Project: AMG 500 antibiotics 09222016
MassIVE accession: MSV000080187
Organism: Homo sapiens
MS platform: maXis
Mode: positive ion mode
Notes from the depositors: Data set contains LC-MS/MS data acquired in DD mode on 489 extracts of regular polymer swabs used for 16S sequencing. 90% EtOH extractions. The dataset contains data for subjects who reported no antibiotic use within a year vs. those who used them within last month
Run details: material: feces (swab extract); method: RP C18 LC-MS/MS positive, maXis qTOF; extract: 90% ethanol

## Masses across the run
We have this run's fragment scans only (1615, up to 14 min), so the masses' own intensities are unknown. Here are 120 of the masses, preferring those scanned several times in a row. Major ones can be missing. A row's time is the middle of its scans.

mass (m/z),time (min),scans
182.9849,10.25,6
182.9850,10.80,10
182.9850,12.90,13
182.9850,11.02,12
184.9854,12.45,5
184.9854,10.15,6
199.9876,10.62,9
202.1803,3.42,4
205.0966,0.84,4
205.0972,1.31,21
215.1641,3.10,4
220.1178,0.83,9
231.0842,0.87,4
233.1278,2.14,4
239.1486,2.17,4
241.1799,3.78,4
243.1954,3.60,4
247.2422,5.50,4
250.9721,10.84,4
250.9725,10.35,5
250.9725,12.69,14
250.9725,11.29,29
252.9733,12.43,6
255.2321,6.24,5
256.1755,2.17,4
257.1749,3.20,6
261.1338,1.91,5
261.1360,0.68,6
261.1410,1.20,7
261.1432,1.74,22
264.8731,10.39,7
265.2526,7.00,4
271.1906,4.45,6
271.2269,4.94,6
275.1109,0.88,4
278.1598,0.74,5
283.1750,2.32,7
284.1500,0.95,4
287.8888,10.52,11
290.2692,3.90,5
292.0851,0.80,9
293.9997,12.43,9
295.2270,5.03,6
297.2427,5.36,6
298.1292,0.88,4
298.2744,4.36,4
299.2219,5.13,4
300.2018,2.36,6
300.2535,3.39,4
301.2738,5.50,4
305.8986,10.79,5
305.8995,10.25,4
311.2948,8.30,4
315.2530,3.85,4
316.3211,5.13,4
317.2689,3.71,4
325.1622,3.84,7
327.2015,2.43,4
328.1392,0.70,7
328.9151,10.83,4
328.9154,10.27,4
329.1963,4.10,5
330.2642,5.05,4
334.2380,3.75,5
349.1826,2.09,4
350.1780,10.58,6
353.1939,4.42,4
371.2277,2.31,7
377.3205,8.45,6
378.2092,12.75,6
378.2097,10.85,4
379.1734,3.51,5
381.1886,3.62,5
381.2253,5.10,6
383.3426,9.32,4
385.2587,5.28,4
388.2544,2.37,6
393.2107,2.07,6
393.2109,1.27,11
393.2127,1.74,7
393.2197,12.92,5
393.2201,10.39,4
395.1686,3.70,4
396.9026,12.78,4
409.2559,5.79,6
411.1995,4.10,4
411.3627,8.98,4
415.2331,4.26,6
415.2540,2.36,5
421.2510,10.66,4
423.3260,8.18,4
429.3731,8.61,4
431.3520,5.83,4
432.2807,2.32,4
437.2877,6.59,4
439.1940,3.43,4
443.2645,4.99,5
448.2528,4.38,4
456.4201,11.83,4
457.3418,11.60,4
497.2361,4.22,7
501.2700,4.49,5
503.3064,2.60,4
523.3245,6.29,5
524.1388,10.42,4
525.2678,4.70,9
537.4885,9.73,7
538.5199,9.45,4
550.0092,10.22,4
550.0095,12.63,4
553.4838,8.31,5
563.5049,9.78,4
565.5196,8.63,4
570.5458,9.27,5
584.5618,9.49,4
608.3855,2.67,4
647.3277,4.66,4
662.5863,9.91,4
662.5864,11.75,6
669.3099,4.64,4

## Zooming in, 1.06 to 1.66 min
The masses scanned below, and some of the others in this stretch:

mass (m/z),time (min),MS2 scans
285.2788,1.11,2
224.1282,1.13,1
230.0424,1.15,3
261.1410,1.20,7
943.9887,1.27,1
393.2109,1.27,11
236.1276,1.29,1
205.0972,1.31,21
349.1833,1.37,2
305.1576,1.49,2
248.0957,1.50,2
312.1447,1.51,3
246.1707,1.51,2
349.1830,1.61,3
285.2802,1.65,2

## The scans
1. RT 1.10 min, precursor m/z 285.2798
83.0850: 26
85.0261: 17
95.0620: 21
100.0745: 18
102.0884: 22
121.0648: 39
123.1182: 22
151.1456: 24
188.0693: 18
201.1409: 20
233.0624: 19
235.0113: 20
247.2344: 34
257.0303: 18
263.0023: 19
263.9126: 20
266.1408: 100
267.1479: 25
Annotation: Tentative composition C18H37O2+. This scan alone may not settle the call. Much of the strong signal is not assigned to this ion.

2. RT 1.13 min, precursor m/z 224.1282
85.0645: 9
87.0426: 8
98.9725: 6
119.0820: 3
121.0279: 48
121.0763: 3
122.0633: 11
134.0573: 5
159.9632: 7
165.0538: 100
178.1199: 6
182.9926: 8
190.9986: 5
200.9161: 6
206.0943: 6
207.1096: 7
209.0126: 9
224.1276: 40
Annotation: The ion is C12H18NO3+. Likely class: Benzene and substituted derivatives.
Annotated peaks:
  224.1276: C12H18NO3+ (precursor)
  165.0538: C9H9O3+ (loss of C3H9N)
  121.0279: C7H5O2+
  85.0645: C5H9O+

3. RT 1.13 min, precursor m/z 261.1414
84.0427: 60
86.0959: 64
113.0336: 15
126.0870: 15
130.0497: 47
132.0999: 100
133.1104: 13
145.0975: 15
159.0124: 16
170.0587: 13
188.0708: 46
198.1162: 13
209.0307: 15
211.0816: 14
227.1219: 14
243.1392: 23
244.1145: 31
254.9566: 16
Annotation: Precursor loses NH3 to 244.1145. Small ions: 86.0959 C5H12N+. No formula scored well. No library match.

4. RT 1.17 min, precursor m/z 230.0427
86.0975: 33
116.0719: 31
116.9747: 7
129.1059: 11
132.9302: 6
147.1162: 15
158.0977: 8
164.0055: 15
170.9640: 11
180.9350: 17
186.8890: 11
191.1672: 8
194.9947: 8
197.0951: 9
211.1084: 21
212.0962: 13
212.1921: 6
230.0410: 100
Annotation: The ion is C10H9NNaO4+. This ion alone may not settle the call. Much of the strong signal is not assigned to this ion.

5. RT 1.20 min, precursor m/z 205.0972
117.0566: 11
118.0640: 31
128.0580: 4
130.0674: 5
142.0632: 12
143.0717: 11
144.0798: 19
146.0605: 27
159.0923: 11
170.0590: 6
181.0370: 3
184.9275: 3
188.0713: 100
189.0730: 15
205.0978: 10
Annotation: The ion is C11H13N2O2+. This scan alone may not settle the call.

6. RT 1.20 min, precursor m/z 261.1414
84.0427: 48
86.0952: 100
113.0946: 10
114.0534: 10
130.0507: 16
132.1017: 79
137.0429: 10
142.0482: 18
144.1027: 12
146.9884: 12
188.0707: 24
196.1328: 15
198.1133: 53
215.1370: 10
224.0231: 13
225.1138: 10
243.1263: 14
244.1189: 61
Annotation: Small ions: 132.1017 C6H14NO2+. No formula scored well. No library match.

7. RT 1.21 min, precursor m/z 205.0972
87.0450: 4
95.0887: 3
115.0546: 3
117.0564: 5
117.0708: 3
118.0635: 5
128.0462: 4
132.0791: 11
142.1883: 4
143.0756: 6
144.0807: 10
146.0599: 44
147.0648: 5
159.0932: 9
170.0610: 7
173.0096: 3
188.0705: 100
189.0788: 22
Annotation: Likely Tryptophan, NC(Cc1c[nH]c2ccccc12)C(=O)O (C11H12N2O2, [M+H]+). This scan alone may not settle the call.
Annotated peaks:
  189.0788: C11H11NO2+•
  188.0705: C11H10NO2+ (loss of NH3)
  146.0599: C9H8NO+ (loss of C2H5NO)
  144.0807: C10H10N+ (loss of CH3NO2)
Chance of each structure for C11H12N2O2 [M+H]+:
  Tryptophan, NC(Cc1c[nH]c2ccccc12)C(=O)O: 87%
  not listed: 13%

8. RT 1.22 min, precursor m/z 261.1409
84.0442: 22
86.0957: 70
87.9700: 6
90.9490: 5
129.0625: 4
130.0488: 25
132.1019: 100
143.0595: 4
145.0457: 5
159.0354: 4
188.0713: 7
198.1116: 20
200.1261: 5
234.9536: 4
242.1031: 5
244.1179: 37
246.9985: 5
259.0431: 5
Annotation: Small ions: 132.1019 C6H14NO2+, 86.0957 C5H12N+. No formula scored well. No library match.

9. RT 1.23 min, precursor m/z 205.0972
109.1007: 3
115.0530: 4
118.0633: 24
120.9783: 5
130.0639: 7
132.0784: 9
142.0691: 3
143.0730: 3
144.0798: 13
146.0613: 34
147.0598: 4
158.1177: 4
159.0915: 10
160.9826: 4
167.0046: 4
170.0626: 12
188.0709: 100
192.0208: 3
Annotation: The ion is C11H13N2O2+. This scan alone may not settle the call.
Annotated peaks:
  188.0709: C11H10NO2+ (loss of NH3)
  159.0915: C10H11N2+ (loss of CH2O2)
  144.0798: C10H10N+ (loss of CH3NO2)
  130.0639: C9H8N+ (loss of C2H5NO2)

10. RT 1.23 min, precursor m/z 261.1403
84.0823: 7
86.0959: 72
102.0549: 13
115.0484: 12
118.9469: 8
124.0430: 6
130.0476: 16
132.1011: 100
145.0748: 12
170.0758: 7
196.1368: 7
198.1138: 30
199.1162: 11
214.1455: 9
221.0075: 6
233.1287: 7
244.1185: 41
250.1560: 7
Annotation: Small ions: 132.1011 C6H14NO2+, 86.0959 C5H12N+. No formula scored well. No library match.

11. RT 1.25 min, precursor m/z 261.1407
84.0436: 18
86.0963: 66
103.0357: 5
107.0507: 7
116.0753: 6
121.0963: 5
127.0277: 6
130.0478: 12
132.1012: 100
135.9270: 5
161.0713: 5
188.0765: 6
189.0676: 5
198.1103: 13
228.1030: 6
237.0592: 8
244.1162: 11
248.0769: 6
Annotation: Small ions: 132.1012 C6H14NO2+, 121.0963 C4H13N2O2+, 86.0963 C5H12N+. No formula scored well. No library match.

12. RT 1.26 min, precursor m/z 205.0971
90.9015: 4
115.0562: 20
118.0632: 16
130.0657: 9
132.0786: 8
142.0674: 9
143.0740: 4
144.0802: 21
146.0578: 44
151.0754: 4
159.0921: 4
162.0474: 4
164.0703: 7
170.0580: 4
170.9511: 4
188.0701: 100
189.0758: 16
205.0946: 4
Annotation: Likely Tryptophan, NC(Cc1c[nH]c2ccccc12)C(=O)O (C11H12N2O2, [M+H]+). Likely class: Indoles and derivatives. This scan alone may not settle the call.
Annotated peaks:
  205.0946: C11H13N2O2+ (precursor)
  188.0701: C11H10NO2+ (loss of NH3)
  164.0703: C9H10NO2+ (loss of C2H3N)
  151.0754: C9H11O2+ (loss of C2H2N2)
  144.0802: C10H10N+ (loss of CH3NO2)
  130.0657: C9H8N+ indolylmethyl (quinolinium)
Chance of each structure for C11H12N2O2 [M+H]+:
  Tryptophan, NC(Cc1c[nH]c2ccccc12)C(=O)O: 87%
  not listed: 13%

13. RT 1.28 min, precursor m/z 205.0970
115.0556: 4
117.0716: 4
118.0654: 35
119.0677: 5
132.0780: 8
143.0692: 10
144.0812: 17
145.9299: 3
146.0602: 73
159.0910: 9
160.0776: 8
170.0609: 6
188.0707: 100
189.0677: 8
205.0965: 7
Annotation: The ion is C11H13N2O2+. This scan alone may not settle the call.
Annotated peaks:
  205.0965: C11H13N2O2+ (precursor)
  188.0707: C11H10NO2+ (loss of NH3)
  159.0910: C10H11N2+ (loss of CH2O2)
  146.0602: C9H8NO+ (loss of C2H5NO)
  144.0812: C10H10N+ (loss of CH3NO2)
  118.0654: C8H8N+ (loss of C3H5NO2)

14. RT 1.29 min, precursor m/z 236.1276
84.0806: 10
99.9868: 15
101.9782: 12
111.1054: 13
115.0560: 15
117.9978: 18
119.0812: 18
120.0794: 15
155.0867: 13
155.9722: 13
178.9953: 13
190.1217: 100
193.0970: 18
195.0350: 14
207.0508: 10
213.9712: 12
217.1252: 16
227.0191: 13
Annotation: Tentative composition C13H18NO3+. This scan alone may not settle the call.

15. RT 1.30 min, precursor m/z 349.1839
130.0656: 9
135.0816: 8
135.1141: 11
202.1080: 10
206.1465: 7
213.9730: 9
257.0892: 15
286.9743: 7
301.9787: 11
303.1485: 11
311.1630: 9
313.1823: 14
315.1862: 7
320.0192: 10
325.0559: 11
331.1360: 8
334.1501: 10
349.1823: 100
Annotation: The ion is C14H30NaO8+. This ion alone may not settle the call.

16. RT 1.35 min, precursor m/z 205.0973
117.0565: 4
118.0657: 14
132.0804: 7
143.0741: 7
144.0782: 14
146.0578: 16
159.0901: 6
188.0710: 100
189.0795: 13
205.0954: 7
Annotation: The ion is C11H13N2O2+. This scan alone may not settle the call.

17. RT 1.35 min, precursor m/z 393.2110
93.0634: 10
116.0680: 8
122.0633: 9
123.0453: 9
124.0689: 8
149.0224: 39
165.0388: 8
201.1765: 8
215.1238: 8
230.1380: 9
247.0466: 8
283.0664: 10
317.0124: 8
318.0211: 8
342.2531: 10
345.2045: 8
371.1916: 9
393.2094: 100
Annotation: Small ions: 149.0224 C8H5O3+. No formula scored well. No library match.

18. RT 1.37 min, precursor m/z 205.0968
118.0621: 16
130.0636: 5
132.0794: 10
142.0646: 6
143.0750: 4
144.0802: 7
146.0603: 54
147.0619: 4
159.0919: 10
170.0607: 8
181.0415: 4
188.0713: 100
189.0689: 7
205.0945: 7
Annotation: Tentative composition C11H13N2O2+. This scan alone may not settle the call.

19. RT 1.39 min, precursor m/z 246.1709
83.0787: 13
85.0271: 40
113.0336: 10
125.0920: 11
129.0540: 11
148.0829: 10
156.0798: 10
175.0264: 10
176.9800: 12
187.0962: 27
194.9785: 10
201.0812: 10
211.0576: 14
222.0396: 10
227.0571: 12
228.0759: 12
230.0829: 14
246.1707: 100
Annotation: Precursor loses C3H9N to 187.0962. Small ions: 129.0540 C6H9O3+. No formula scored well. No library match.

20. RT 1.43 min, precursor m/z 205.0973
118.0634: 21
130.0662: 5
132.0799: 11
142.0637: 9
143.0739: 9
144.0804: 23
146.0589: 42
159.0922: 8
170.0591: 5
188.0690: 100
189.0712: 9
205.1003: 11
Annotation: The ion is C11H13N2O2+. This scan alone may not settle the call.

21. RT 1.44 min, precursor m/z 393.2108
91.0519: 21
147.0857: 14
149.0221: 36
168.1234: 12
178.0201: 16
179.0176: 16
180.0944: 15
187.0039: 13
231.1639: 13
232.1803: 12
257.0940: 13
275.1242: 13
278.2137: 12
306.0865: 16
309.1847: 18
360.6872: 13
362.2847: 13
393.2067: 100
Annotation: Small ions: 168.1234 C7H14N5+. No formula scored well. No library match.

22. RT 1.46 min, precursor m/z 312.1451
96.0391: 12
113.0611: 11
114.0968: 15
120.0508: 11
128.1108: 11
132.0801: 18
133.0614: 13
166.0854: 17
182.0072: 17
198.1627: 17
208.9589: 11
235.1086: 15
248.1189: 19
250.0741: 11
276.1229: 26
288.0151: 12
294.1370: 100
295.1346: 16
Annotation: Tentative composition C15H22NO6+. This scan alone may not settle the call.

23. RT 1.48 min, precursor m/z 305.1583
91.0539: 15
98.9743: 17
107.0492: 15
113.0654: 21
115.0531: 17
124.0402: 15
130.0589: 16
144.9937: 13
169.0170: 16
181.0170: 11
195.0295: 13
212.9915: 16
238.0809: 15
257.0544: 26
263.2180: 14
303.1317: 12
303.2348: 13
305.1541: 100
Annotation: Small ions: 107.0492 C7H7O+, 91.0539 C7H7+. No formula scored well. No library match.

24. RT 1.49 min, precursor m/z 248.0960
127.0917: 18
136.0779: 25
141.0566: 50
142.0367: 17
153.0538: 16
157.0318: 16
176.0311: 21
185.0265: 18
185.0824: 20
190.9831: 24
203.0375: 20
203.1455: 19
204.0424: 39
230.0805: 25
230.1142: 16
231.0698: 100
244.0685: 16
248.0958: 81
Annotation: Precursor loses C2H7N to 203.0375, C3H9NO2 to 157.0318. No formula scored well. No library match.

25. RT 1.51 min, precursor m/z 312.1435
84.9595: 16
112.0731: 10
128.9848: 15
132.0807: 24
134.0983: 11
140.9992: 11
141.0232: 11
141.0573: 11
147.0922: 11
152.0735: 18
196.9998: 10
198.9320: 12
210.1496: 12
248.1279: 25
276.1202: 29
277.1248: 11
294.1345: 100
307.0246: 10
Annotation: Tentative composition C15H22NO6+. This scan alone may not settle the call.

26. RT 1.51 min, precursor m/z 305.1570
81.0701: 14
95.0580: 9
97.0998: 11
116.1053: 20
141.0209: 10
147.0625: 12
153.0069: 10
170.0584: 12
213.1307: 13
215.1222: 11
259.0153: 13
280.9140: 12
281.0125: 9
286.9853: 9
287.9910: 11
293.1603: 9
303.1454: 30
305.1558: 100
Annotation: Tentative composition C12H26NaO7+. This ion alone may not settle the call.

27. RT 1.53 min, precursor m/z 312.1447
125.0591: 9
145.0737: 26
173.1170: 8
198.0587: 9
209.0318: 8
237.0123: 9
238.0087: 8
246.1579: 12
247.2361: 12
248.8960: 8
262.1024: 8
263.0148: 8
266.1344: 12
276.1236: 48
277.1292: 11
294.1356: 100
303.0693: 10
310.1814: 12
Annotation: Tentative composition C15H22NO6+.

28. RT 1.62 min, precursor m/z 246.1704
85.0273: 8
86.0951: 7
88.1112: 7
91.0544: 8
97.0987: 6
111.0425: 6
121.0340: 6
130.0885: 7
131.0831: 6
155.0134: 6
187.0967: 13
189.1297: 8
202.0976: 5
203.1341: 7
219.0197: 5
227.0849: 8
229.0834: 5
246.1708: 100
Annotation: Precursor loses C3H9N to 187.0967. No formula scored well. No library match.

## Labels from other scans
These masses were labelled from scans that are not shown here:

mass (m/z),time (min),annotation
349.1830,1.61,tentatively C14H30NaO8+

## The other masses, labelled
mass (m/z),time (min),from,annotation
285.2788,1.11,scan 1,tentatively C18H37O2+ (the spectrum may be mixed)
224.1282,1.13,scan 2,C12H18NO3+
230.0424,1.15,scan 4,probably C10H9NNaO4+ (the spectrum may be mixed)
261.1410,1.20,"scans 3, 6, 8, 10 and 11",unknown
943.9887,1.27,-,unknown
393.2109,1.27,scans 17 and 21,unknown
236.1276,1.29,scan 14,tentatively C13H18NO3+
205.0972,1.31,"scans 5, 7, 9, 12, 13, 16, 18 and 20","likely Tryptophan, C11H12N2O2 [M+H]+"
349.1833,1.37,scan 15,probably C14H30NaO8+
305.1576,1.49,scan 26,tentatively C12H26NaO7+
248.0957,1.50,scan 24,unknown
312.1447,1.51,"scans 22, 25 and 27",tentatively C15H22NO6+
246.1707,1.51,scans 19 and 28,unknown
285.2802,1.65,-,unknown